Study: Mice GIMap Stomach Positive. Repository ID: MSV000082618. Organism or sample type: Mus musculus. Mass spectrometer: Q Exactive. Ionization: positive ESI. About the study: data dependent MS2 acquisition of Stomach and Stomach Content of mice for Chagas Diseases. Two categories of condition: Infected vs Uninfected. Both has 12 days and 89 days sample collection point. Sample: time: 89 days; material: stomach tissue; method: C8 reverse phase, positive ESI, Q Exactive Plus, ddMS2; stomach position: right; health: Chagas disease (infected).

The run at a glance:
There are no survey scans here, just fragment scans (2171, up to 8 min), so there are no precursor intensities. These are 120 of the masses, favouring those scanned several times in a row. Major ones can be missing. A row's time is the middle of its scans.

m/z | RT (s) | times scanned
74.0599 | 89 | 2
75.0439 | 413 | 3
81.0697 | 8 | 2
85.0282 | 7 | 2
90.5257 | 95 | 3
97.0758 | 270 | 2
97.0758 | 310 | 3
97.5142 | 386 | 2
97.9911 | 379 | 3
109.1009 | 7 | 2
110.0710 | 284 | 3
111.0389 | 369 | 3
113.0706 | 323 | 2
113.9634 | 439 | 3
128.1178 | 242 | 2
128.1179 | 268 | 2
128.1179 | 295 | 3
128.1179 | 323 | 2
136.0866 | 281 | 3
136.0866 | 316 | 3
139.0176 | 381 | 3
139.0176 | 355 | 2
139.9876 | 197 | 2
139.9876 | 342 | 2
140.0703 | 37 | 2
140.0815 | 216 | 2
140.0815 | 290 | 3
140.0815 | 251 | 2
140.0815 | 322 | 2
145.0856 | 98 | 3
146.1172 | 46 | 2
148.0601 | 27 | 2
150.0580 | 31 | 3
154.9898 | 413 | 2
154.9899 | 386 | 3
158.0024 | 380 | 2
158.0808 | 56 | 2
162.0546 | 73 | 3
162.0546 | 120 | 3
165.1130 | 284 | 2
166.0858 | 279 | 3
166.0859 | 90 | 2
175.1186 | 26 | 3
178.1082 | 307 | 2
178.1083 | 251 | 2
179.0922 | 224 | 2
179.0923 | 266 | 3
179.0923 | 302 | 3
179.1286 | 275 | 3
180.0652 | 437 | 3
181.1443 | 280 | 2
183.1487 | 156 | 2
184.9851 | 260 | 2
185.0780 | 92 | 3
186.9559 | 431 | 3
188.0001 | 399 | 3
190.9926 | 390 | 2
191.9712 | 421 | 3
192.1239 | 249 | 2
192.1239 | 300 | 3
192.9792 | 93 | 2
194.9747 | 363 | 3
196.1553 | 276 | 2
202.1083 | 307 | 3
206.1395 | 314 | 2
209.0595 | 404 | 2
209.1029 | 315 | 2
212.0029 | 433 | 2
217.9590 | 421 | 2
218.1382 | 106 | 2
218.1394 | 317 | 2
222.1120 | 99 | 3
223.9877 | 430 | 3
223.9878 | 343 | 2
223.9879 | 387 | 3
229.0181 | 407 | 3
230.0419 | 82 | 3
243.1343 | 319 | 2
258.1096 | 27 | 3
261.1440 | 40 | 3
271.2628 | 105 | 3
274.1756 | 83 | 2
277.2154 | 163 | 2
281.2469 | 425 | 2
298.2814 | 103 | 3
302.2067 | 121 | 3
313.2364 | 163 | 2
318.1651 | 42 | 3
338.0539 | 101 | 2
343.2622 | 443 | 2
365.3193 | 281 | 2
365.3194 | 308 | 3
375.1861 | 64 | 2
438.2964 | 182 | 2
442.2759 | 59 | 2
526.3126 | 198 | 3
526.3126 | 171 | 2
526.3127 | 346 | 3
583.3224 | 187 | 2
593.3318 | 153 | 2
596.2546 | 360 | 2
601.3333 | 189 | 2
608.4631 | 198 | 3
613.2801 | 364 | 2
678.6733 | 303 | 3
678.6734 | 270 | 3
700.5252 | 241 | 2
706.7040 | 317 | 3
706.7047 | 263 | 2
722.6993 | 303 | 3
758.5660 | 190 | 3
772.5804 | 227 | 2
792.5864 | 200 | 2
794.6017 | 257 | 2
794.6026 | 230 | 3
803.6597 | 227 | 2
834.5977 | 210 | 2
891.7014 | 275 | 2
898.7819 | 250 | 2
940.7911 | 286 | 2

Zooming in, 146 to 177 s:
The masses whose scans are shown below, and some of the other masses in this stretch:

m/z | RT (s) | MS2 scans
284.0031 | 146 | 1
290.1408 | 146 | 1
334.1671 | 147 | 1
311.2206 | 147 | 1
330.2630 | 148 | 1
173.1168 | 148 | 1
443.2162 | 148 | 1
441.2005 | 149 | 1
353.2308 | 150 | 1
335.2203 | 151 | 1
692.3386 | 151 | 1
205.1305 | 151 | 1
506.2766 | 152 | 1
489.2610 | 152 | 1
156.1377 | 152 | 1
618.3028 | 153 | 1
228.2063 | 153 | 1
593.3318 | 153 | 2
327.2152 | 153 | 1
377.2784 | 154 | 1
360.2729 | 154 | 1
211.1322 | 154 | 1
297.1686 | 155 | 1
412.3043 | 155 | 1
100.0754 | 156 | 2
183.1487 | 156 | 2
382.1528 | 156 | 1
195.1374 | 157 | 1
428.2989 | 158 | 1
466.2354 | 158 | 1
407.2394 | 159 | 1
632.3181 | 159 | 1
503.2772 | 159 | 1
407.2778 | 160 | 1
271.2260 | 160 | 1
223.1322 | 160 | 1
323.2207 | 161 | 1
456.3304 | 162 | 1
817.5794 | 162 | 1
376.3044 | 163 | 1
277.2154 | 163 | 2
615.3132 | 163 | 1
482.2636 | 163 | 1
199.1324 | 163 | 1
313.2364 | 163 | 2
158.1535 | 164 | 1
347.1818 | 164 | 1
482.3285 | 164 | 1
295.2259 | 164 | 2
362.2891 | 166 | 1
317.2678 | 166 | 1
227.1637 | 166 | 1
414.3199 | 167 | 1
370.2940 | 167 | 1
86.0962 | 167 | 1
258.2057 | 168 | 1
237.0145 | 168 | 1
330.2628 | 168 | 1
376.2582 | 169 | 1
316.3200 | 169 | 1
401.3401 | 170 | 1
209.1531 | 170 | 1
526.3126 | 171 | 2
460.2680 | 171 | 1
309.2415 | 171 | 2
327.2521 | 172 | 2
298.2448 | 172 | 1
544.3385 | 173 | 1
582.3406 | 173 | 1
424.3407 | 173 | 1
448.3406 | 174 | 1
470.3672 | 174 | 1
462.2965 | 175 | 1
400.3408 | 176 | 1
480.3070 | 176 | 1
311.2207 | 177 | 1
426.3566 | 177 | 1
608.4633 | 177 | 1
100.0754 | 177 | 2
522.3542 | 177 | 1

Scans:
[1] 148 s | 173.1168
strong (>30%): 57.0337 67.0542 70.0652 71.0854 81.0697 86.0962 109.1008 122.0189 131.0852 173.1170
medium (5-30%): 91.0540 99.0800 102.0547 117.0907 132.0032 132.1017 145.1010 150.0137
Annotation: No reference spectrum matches. Formula: undetermined. Losses from the precursor: CH2O2 + H2O to 109.1008. By mass alone: 132.1017 C6H14NO2+, 117.0907 C6H13O2+, 109.1008 C8H13+, 102.0547 C4H8NO2+, 99.0800 C6H11O+, 81.0697 C6H9+, 71.0854 C5H11+, 67.0542 C5H7+, 57.0337 C3H5O+.

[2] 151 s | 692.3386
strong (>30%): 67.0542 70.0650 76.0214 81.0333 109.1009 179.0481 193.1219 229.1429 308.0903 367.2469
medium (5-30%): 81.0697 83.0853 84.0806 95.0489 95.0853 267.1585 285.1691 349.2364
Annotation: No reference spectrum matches. Formula: undetermined. By mass alone: 109.1009 C8H13+, 95.0853 C7H11+, 95.0489 C6H7O+, 84.0806 C5H10N+, 83.0853 C6H11+, 81.0697 C6H9+, 81.0333 C5H5O+, 70.0650 C4H8N+, 67.0542 C5H7+. Possible markers: 84.0806 (lysine or pipecolate immonium), 70.0650 (proline immonium).

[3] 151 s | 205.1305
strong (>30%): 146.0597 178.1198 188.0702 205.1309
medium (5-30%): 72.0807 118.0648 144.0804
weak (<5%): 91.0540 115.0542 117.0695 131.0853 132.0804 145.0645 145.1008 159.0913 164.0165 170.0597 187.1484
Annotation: Ion formula probably C10H18N2NaO+.

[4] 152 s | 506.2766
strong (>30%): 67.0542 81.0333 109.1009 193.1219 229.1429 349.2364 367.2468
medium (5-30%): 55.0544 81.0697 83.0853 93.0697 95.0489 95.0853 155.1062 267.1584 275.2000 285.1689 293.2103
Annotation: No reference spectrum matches. Ranked ion formulas (unconfirmed): C24H44NO8S+, score 0.83. Assuming C24H44NO8S+: peaks explained: 367.2468 C21H35O5+, 349.2364 C21H33O4+, 293.2103 C18H29O3+, 285.1689 C15H25O5+, 275.2000 C18H27O2+, 267.1584 C15H23O4+, 229.1429 C12H21O4+, 193.1219 C12H17O2+, 155.1062 C9H15O2+, 109.1009 C8H13+, 95.0853 C7H11+, 95.0489 C6H7O+, 93.0697 C7H9+, 83.0853 C6H11+, 81.0697 C6H9+, 81.0333 C5H5O+, 67.0542 C5H7+, 55.0544 C4H7+.

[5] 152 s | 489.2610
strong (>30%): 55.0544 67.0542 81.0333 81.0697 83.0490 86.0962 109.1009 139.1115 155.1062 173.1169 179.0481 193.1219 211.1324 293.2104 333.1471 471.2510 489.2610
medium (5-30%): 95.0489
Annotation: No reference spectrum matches. Ranked ion formulas (unconfirmed): C23H41N2O7S+, score 0.34. Losses from the precursor: H2O to 471.2510. By mass alone: 173.1169 C9H17O3+, 155.1062 C9H15O2+, 139.1115 C9H15O+, 109.1009 C8H13+, 95.0489 C6H7O+, 86.0962 C5H12N+, 83.0490 C5H7O+, 81.0697 C6H9+, 81.0333 C5H5O+, 67.0542 C5H7+, 55.0544 C4H7+. Possible markers: 86.0962 (leucine or isoleucine immonium).

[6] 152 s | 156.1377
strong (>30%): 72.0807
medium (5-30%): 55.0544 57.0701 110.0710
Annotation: C9H18NO+; most likely C9H17NO as [M+H]+. No structure assigned.
Peak formulas, by exact mass: 55.0544: C4H7+; 57.0701: C4H9+ (C5H9NO lost); 72.0807: C4H10N+ (C5H8O lost)
Ranked candidates: Imagabalin, CCCC(C)CC(N)CC(=O)O as [M+H-H2O]+ (5%); 3-methyl-N-(2-methylprop-2-enyl)butanamide, C=C(C)CNC(=O)CC(C)C as [M+H]+ (3%); 1-pyrrolidin-1-ylpentan-1-one, CCCCC(=O)N1CCCC1 as [M+H]+ (3%); other (89%)

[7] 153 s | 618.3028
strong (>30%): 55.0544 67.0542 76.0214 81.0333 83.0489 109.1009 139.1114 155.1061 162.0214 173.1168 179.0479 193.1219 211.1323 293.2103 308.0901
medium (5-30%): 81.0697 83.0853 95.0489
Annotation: Ion formula probably C28H48N3O10S+. Another ion of the same compound would help confirm this.
Peak formulas, by exact mass: 55.0544: C4H7+; 67.0542: C5H7+; 76.0214: C2H6NS+; 81.0333: C5H5O+; 81.0697: C6H9+; 83.0489: C5H7O+; 83.0853: C6H11+; 95.0489: C6H7O+; 109.1009: C8H13+; 139.1114: C9H15O+; 155.1061: C9H15O2+; 162.0214: C5H8NO3S+; 173.1168: C9H17O3+; 193.1219: C12H17O2+; 211.1323: C12H19O3+; 293.2103: C18H29O3+

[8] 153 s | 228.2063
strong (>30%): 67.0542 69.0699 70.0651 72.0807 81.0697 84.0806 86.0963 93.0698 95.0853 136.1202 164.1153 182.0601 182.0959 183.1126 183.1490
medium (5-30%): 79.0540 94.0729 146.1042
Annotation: The ion is C12H26N3O+. A better scan would help confirm this.
Peak formulas, by exact mass: 67.0542: C5H7+; 69.0699: C5H9+; 70.0651: C4H8N+; 72.0807: C4H10N+; 79.0540: C6H7+; 81.0697: C6H9+; 84.0806: C5H10N+; 86.0963: C5H12N+; 93.0698: C7H9+; 95.0853: C7H11+; 183.1490: C10H19N2O+ (C2H7N lost)

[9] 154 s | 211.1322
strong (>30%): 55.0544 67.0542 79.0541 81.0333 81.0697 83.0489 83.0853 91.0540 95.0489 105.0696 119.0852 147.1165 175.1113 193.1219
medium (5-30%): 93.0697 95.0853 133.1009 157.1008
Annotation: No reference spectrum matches. Formula: undetermined. Losses from the precursor: H2O to 193.1219, 2 H2O to 175.1113, 3 H2O to 157.1008, CH2O2 + H2O to 147.1165. By mass alone: 147.1165 C11H15+, 133.1009 C10H13+, 119.0852 C9H11+, 105.0696 C8H9+, 95.0853 C7H11+, 95.0489 C6H7O+, 93.0697 C7H9+, 91.0540 C7H7+, 83.0853 C6H11+, 83.0489 C5H7O+, 81.0697 C6H9+, 81.0333 C5H5O+, 79.0541 C6H7+, 67.0542 C5H7+, 55.0544 C4H7+. Possible markers: 91.0540 (benzyl or tropylium).

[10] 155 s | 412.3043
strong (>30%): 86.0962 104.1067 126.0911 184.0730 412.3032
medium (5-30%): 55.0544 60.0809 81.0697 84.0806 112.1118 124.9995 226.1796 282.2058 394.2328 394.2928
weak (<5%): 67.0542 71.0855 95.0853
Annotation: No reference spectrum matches. Formula: undetermined. By mass alone: 126.0911 C7H12NO+, 112.1118 C7H14N+, 104.1067 C5H14NO+, 86.0962 C5H12N+, 84.0806 C5H10N+, 81.0697 C6H9+, 60.0809 C3H10N+, 55.0544 C4H7+. Possible markers: 104.1067 (choline), 84.0806 (lysine or pipecolate immonium).

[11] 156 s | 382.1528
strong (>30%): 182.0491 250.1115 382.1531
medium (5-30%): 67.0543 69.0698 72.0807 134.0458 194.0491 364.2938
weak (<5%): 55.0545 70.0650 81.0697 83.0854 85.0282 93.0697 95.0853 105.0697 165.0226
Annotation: Likely CSc1nc(NCC=C(C)C)c2ncn(C3OC(CO)C(O)C3O)c2n1 (C16H23N5O4S, [M+H]+).
Peak formulas, by exact mass: 55.0545: C4H7+; 67.0543: C5H7+; 69.0698: C5H9+; 72.0807: C4H10N+; 81.0697: C6H9+; 83.0854: C6H11+; 85.0282: C4H5O2+; 134.0458: C5H4N5+; 182.0491: C6H8N5S+; 194.0491: C7H8N5S+; 250.1115: C11H16N5S+; 382.1531: C16H24N5O4S+ (precursor)
Ranked candidates for C16H23N5O4S [M+H]+: CSc1nc(NCC=C(C)C)c2ncn(C3OC(CO)C(O)C3O)c2n1 (76%); other (24%)

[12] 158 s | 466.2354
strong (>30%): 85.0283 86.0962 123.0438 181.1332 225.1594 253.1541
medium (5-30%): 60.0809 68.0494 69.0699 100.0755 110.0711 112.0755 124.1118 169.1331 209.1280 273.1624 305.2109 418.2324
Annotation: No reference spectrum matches. Ranked ion formulas (unconfirmed): C23H36N3O5S+, score 0.55. Top candidate: [M+H]+ of C23H35N3O5S. Assuming C23H36N3O5S+: peaks explained: 418.2324 C22H32N3O5+, 305.2109 C19H29O3+, 253.1541 C13H21N2O3+, 225.1594 C12H21N2O2+, 209.1280 C11H17N2O2+, 181.1332 C10H17N2O+, 169.1331 C9H17N2O+, 124.1118 C8H14N+, 123.0438 C7H7O2+, 112.0755 C6H10NO+, 110.0711 C5H8N3+, 100.0755 C5H10NO+, 86.0962 C5H12N+, 85.0283 C4H5O2+, 69.0699 C5H9+, 68.0494 C4H6N+, 60.0809 C3H10N+. Losses from the precursor: CH4S to 418.2324.

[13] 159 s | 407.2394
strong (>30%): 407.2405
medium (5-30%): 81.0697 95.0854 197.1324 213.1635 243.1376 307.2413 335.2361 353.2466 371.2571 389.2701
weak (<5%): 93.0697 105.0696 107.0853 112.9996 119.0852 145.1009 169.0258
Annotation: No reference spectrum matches. Formula: undetermined. By mass alone: 145.1009 C11H13+, 119.0852 C9H11+, 107.0853 C8H11+, 105.0696 C8H9+, 95.0854 C7H11+, 93.0697 C7H9+, 81.0697 C6H9+.

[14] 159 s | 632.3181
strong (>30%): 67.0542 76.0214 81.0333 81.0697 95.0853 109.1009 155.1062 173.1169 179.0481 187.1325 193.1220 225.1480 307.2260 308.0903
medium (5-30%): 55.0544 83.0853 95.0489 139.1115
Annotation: Ion formula probably C29H50N3O10S+.
Peak formulas, by exact mass: 55.0544: C4H7+; 67.0542: C5H7+; 76.0214: C2H6NS+; 81.0333: C5H5O+; 81.0697: C6H9+; 83.0853: C6H11+; 95.0489: C6H7O+; 95.0853: C7H11+; 109.1009: C8H13+; 139.1115: C9H15O+; 155.1062: C9H15O2+; 173.1169: C9H17O3+; 187.1325: C10H19O3+; 193.1220: C12H17O2+; 225.1480: C13H21O3+; 307.2260: C19H31O3+

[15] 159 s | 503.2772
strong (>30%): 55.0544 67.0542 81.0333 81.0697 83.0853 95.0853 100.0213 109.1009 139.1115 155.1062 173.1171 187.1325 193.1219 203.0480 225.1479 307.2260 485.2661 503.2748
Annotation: Ion formula probably C24H43N2O7S+.
Peak formulas, by exact mass: 55.0544: C4H7+; 67.0542: C5H7+; 81.0333: C5H5O+; 81.0697: C6H9+; 83.0853: C6H11+; 95.0853: C7H11+; 100.0213: C4H6NS+; 109.1009: C8H13+; 139.1115: C9H15O+; 155.1062: C9H15O2+; 173.1171: C9H17O3+; 187.1325: C10H19O3+; 193.1219: C12H17O2+; 225.1479: C13H21O3+; 307.2260: C19H31O3+; 485.2661: C24H41N2O6S+ (H2O lost); 503.2748: C24H43N2O7S+ (precursor)

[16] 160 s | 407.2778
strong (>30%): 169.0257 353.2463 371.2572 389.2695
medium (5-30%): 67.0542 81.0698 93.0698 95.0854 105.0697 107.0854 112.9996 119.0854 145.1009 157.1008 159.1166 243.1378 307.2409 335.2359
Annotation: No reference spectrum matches. Formula: undetermined. Losses from the precursor: 2 H2O to 371.2572, 3 H2O to 353.2463. By mass alone: 159.1166 C12H15+, 157.1008 C12H13+, 145.1009 C11H13+, 119.0854 C9H11+, 107.0854 C8H11+, 105.0697 C8H9+, 95.0854 C7H11+, 93.0698 C7H9+, 81.0698 C6H9+, 67.0542 C5H7+.

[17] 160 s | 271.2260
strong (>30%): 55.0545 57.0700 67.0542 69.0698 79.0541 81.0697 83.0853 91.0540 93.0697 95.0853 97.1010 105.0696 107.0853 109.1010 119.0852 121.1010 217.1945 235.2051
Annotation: The ion is C16H31O3+. Likely class: Fatty Acyls.
Peak formulas, by exact mass: 55.0545: C4H7+; 57.0700: C4H9+; 67.0542: C5H7+; 69.0698: C5H9+; 79.0541: C6H7+; 81.0697: C6H9+; 83.0853: C6H11+; 91.0540: C7H7+; 93.0697: C7H9+; 95.0853: C7H11+; 97.1010: C7H13+; 105.0696: C8H9+; 107.0853: C8H11+; 109.1010: C8H13+; 119.0852: C9H11+; 121.1010: C9H13+; 217.1945: C16H25+ (3 H2O lost); 235.2051: C16H27O+ (2 H2O lost)

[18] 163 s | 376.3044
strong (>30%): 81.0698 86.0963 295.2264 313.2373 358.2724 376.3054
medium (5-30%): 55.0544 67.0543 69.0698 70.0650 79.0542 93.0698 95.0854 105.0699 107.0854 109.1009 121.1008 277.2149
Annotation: Ion formula probably C20H42NO5+. A better scan would help confirm this.
Peak formulas, by exact mass: 55.0544: C4H7+; 67.0543: C5H7+; 69.0698: C5H9+; 79.0542: C6H7+; 81.0698: C6H9+; 93.0698: C7H9+; 95.0854: C7H11+; 105.0699: C8H9+; 107.0854: C8H11+; 109.1009: C8H13+; 121.1008: C9H13+; 277.2149: C18H29O2+; 295.2264: C18H31O3+; 313.2373: C18H33O4+; 376.3054: C20H42NO5+ (precursor)

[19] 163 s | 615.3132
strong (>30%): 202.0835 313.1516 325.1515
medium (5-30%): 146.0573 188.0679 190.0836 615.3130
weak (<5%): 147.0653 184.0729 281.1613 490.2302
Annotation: Likely Urobilinogen, CCC1=C(C)C(Cc2[nH]c(Cc3[nH]c(CC4NC(=O)C(C)=C4CC)c(C)c3CCC(=O)O)c(CCC(=O)O)c2C)NC1=O (C33H44N4O6, [M+Na]+). Likely class: Tetrapyrroles and derivatives.
Peak formulas, by exact mass: 146.0573: C7H9NNaO+; 188.0679: C9H11NNaO2+; 190.0836: C9H13NNaO2+; 202.0835: C10H13NNaO2+; 313.1516: C16H22N2NaO3+; 325.1515: C17H22N2NaO3+; 615.3130: C33H44N4NaO6+ (precursor)
Ranked candidates for C33H44N4O6 [M+Na]+: Urobilinogen, CCC1=C(C)C(Cc2[nH]c(Cc3[nH]c(CC4NC(=O)C(C)=C4CC)c(C)c3CCC(=O)O)c(CCC(=O)O)c2C)NC1=O (74%); CCC1=C(C)C(Cc2[nH]c(Cc3[nH]c(CC4NC(=O)C(CC)=C4C)c(C)c3CCC(=O)O)c(CCC(=O)O)c2C)NC1=O (8%); other (18%)

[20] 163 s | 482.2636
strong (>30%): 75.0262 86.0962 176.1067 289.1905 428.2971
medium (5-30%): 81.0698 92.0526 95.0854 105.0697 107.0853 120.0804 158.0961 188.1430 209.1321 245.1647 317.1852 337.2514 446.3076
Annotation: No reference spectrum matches. Formula: undetermined. By mass alone: 158.0961 C11H12N+, 120.0804 C8H10N+, 107.0853 C8H11+, 105.0697 C8H9+, 95.0854 C7H11+, 86.0962 C5H12N+, 81.0698 C6H9+. Possible markers: 86.0962 (leucine or isoleucine immonium).

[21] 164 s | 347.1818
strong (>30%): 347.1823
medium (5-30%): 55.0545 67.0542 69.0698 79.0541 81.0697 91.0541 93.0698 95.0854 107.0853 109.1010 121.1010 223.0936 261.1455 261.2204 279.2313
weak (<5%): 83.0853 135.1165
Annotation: Ion formula probably C18H28NaO5+.
Peak formulas, by exact mass: 55.0545: C4H7+; 67.0542: C5H7+; 69.0698: C5H9+; 79.0541: C6H7+; 81.0697: C6H9+; 83.0853: C6H11+; 91.0541: C7H7+; 93.0698: C7H9+; 95.0854: C7H11+; 107.0853: C8H11+; 109.1010: C8H13+; 121.1010: C9H13+; 135.1165: C10H15+; 223.0936: C10H16NaO4+; 261.1455: C14H22NaO3+ (C4H6O2 lost); 347.1823: C18H28NaO5+ (precursor)

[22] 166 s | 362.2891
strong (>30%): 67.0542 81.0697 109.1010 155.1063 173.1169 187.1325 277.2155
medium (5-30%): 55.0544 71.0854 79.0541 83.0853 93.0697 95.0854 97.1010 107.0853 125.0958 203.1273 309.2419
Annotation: C19H40NO5+; most likely C19H36O5 as [M+NH4]+. No structure assigned. Likely class: Fatty Acyls.
Peak formulas, by exact mass: 55.0544: C4H7+; 67.0542: C5H7+; 71.0854: C5H11+; 79.0541: C6H7+; 81.0697: C6H9+; 83.0853: C6H11+; 93.0697: C7H9+; 95.0854: C7H11+; 97.1010: C7H13+; 107.0853: C8H11+; 109.1010: C8H13+; 125.0958: C8H13O+; 155.1063: C9H15O2+; 173.1169: C9H17O3+; 187.1325: C10H19O3+; 203.1273: C10H19O4+; 277.2155: C18H29O2+; 309.2419: C19H33O3+ (2 H2O + NH3 lost)

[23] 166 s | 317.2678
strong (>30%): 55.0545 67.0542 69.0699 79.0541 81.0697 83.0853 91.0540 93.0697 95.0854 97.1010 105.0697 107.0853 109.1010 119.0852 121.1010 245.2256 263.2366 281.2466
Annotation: Likely 9,10-Dihydroxystearic acid, CCCCCCCCC(O)C(O)CCCCCCCC(=O)O or a close isomer (C18H36O4, [M+H]+).
Peak formulas, by exact mass: 55.0545: C4H7+; 67.0542: C5H7+; 69.0699: C5H9+; 79.0541: C6H7+; 81.0697: C6H9+; 83.0853: C6H11+; 91.0540: C7H7+; 93.0697: C7H9+; 95.0854: C7H11+; 97.1010: C7H13+; 105.0697: C8H9+; 107.0853: C8H11+; 109.1010: C8H13+; 119.0852: C9H11+; 121.1010: C9H13+; 245.2256: C18H29+; 263.2366: C18H31O+ (3 H2O lost); 281.2466: C18H33O2+ (2 H2O lost)

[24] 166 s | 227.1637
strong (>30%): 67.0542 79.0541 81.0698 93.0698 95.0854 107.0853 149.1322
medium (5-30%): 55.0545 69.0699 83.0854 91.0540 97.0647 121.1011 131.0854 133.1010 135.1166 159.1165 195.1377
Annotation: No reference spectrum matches. Formula: undetermined. Losses from the precursor: CH4O to 195.1377. By mass alone: 149.1322 C11H17+, 135.1166 C10H15+, 121.1011 C9H13+, 107.0853 C8H11+, 97.0647 C6H9O+, 95.0854 C7H11+, 93.0698 C7H9+, 83.0854 C6H11+, 81.0698 C6H9+, 79.0541 C6H7+, 69.0699 C5H9+, 67.0542 C5H7+, 55.0545 C4H7+.

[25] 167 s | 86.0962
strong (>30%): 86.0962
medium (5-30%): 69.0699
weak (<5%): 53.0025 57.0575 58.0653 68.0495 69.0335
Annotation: C5H12N+; most likely C5H11N as [M+H]+. No structure assigned.
Peak formulas, by exact mass: 58.0653: C3H8N+ (C2H4 lost); 69.0699: C5H9+ (NH3 lost); 86.0962: C5H12N+ (precursor)
Ranked candidates for C5H11N [M+H]+: pentan-2-imine, CCCC(C)=N (7%); Piperidine, C1CCNCC1 (7%); other (86%)

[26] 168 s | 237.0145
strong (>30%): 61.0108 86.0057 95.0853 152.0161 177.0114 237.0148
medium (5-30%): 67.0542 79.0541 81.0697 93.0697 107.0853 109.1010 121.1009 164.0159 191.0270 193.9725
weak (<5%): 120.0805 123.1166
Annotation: [M+H]+ of C10H8N2OS2; best candidate, uncertain: 2-(4,5-dihydro-1,3-thiazol-2-yl)-1,3-benzothiazol-6-ol, Oc1ccc2nc(C3=NCCS3)sc2c1. Likely class: Benzothiazoles.
Peak formulas, by exact mass: 61.0108: C2H5S+; 79.0541: C6H7+; 86.0057: C3H4NS+; 152.0161: C7H6NOS+ (C3H3NS lost); 164.0159: C8H6NOS+ (C2H3NS lost); 177.0114: C8H5N2OS+ (C2H4S lost); 191.0270: C9H7N2OS+ (CH2S lost); 237.0148: C10H9N2OS2+ (precursor)
Ranked candidates for C10H8N2OS2 [M+H]+: 2-(4,5-dihydro-1,3-thiazol-2-yl)-1,3-benzothiazol-6-ol, Oc1ccc2nc(C3=NCCS3)sc2c1 (50%); 2-(4,5-dihydro-1,3-thiazol-2-yl)-1,2-benzothiazol-3-one, O=c1c2ccccc2sn1C1=NCCS1 (4%); 2-(4,5-dihydro-1,3-thiazol-2-yl)-1,3-benzothiazol-4-ol, Oc1cccc2sc(C3=NCCS3)nc12 (4%); other (42%)

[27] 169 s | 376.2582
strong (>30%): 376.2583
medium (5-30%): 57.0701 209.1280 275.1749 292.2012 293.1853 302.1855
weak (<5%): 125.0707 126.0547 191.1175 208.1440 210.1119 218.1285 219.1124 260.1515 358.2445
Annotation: Likely CC(C)(C)C(=O)Nc1cc(NC(=O)C(C)(C)C)cc(NC(=O)C(C)(C)C)c1 (C21H33N3O3, [M+H]+). Likely class: Benzene and substituted derivatives.
Peak formulas, by exact mass: 57.0701: C4H9+; 125.0707: C6H9N2O+; 126.0547: C6H8NO2+; 208.1440: C11H18N3O+; 209.1280: C11H17N2O2+; 218.1285: C12H16N3O+; 219.1124: C12H15N2O2+; 275.1749: C16H23N2O2+; 292.2012: C16H26N3O2+ (C5H8O lost); 293.1853: C16H25N2O3+ (C5H9N lost); 302.1855: C17H24N3O2+ (C4H10O lost); 376.2583: C21H34N3O3+ (precursor)
Ranked candidates for C21H33N3O3 [M+H]+: CC(C)(C)C(=O)Nc1cc(NC(=O)C(C)(C)C)cc(NC(=O)C(C)(C)C)c1 (75%); other (25%)

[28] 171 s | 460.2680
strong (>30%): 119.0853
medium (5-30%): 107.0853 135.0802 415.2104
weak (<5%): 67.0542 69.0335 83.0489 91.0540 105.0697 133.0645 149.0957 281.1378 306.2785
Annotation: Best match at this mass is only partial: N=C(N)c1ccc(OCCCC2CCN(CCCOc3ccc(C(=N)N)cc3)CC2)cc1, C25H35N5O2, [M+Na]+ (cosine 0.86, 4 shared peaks). Ranked ion formulas (unconfirmed): C26H38NO6+, score 0.86. Assuming C26H38NO6+: fragments: 415.2104 C24H31O6+, 281.1378 C15H21O5+, 135.0802 C9H11O+, 119.0853 C9H11+, 107.0853 C8H11+, 91.0540 C7H7+, 69.0335 C4H5O+.

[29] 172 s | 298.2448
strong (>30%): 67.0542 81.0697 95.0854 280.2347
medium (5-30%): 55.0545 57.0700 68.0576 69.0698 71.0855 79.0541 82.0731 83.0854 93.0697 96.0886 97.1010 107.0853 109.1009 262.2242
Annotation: The ion is C18H33O3+. The selected precursor is its M+1 isotope peak.

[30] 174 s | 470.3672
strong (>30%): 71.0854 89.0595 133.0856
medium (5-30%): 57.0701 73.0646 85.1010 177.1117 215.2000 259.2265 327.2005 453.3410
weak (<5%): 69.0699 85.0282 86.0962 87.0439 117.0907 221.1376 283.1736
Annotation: Tentatively CCCCCCCCCOCCOCCOCCOCCOCCOCCOCCO or a related isomer (C23H48O8, [M+NH4]+). Likely class: Organooxygen compounds.
Peak formulas, by exact mass: 57.0701: C4H9+; 69.0699: C5H9+; 71.0854: C5H11+; 73.0646: C4H9O+; 85.1010: C6H13+; 87.0439: C4H7O2+; 89.0595: C4H9O2+; 133.0856: C6H13O3+; 177.1117: C8H17O4+; 215.2000: C13H27O2+; 327.2005: C14H31O8+; 453.3410: C23H49O8+ (NH3 lost)
Ranked candidates for C23H48O8 [M+NH4]+: CCCCCCCCCOCCOCCOCCOCCOCCOCCOCCO (39%); other (61%)

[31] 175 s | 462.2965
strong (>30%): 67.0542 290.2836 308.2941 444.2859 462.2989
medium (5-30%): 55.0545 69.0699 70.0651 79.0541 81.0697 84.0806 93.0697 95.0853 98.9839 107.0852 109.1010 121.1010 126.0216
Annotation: Likely the lipid LPE O-18:3 (C23H44NO6P, [M+H]+).
Peak formulas, by exact mass: 55.0545: C4H7+; 67.0542: C5H7+; 69.0699: C5H9+; 70.0651: C4H8N+; 79.0541: C6H7+; 81.0697: C6H9+; 84.0806: C5H10N+; 93.0697: C7H9+; 95.0853: C7H11+; 98.9839: H4O4P+; 107.0852: C8H11+; 109.1010: C8H13+; 121.1010: C9H13+; 290.2836: C20H36N+; 308.2941: C20H38NO+; 444.2859: C23H43NO5P+ (H2O lost); 462.2989: C23H45NO6P+ (precursor)

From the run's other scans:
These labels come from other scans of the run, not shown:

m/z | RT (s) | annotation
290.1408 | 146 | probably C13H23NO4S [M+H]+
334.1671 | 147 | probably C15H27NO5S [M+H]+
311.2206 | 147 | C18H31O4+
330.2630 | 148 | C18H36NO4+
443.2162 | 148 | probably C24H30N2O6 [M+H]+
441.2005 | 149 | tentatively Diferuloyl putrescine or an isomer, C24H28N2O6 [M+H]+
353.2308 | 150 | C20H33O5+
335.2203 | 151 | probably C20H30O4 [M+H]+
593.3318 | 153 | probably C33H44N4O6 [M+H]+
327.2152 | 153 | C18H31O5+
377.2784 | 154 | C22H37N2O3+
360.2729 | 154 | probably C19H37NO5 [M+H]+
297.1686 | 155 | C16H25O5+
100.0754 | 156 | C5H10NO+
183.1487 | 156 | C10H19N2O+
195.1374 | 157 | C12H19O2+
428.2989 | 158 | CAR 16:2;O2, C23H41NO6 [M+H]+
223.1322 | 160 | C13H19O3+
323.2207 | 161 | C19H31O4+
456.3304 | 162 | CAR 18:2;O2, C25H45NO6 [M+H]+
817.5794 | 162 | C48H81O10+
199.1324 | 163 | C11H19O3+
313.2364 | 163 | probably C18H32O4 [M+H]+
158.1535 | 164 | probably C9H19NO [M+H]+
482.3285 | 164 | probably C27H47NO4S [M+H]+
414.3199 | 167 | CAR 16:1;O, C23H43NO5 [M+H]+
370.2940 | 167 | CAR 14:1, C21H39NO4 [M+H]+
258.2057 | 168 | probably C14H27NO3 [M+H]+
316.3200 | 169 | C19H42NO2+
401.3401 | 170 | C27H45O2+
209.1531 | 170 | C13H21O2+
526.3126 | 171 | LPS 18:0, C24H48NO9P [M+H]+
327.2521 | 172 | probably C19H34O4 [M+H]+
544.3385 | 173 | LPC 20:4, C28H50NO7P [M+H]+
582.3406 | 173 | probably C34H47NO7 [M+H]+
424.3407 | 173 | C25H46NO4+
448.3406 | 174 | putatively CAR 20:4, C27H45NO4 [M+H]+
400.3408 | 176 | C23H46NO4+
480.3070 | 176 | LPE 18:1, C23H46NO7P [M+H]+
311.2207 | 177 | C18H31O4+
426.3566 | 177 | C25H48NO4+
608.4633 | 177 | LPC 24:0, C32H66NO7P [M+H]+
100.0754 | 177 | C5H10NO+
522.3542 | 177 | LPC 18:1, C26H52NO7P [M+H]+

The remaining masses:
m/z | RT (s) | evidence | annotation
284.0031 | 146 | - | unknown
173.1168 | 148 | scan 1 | unknown
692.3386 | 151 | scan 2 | unknown
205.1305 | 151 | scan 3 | tentatively C10H18N2NaO+
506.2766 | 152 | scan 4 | unknown
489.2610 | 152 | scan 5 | unknown
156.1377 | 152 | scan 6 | probably C9H17NO [M+H]+
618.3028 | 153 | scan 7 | tentatively C28H48N3O10S+
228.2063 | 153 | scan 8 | probably C12H26N3O+
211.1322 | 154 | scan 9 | unknown
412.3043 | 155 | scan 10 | unknown
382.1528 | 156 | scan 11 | likely CSc1nc(NCC=C(C)C)c2ncn(C3OC(CO)C(O)C3O)c2n1, C16H23N5O4S [M+H]+
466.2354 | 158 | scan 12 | unknown
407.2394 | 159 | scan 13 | unknown
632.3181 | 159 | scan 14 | tentatively C29H50N3O10S+
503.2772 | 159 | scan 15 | tentatively C24H43N2O7S+
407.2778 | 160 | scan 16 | unknown
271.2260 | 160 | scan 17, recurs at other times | C16H31O3+ (perhaps background, or a peak's tail)
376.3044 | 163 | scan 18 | tentatively C20H42NO5+
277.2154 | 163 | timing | probably [M+H-2H2O]+ of the molecule that gives 313.2364 (C18H32O4)
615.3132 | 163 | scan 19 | likely Urobilinogen, C33H44N4O6 [M+Na]+
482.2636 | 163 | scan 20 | unknown
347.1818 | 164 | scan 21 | tentatively C18H28NaO5+
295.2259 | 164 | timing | probably [M+H-H2O]+ of the molecule that gives 313.2364 (C18H32O4)
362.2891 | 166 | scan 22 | probably C19H36O5 [M+NH4]+
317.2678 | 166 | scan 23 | likely 9,10-Dihydroxystearic acid or an isomer, C18H36O4 [M+H]+
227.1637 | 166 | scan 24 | unknown
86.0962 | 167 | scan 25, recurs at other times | probably C5H11N [M+H]+ (perhaps background, or a peak's tail)
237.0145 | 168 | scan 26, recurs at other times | tentatively 2-(4,5-dihydro-1,3-thiazol-2-yl)-1,3-benzothiazol-6-ol, C10H8N2OS2 [M+H]+ (perhaps background, or a peak's tail)
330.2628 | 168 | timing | probably [M+NH4]+ of the molecule that gives 313.2364 (C18H32O4)
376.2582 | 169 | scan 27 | likely CC(C)(C)C(=O)Nc1cc(NC(=O)C(C)(C)C)cc(NC(=O)C(C)(C)C)c1, C21H33N3O3 [M+H]+, usually a lab contaminant
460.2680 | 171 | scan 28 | unknown
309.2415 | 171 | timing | probably [M+H-H2O]+ of the molecule that gives 327.2521 (C19H34O4)
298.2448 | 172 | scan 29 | perhaps an isotope peak of C18H33O3+
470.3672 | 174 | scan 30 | tentatively CCCCCCCCCOCCOCCOCCOCCOCCOCCOCCO or an isomer, C23H48O8 [M+NH4]+, usually a lab contaminant
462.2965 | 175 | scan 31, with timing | likely LPE O-18:3, C23H44NO6P [M+H]+, though it may just be [M+H-H2O]+ of the molecule that gives 480.3070 (LPE 18:1)

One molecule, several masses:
- At 163 s, 4 masses probably come from one molecule, C18H32O4: 313.2364 [M+H]+, 330.2628 [M+NH4]+, 295.2259 [M+H-H2O]+ and 277.2154 [M+H-2H2O]+.
- At 172 s, 2 masses probably come from one molecule, C19H34O4: 327.2521 [M+H]+ and 309.2415 [M+H-H2O]+.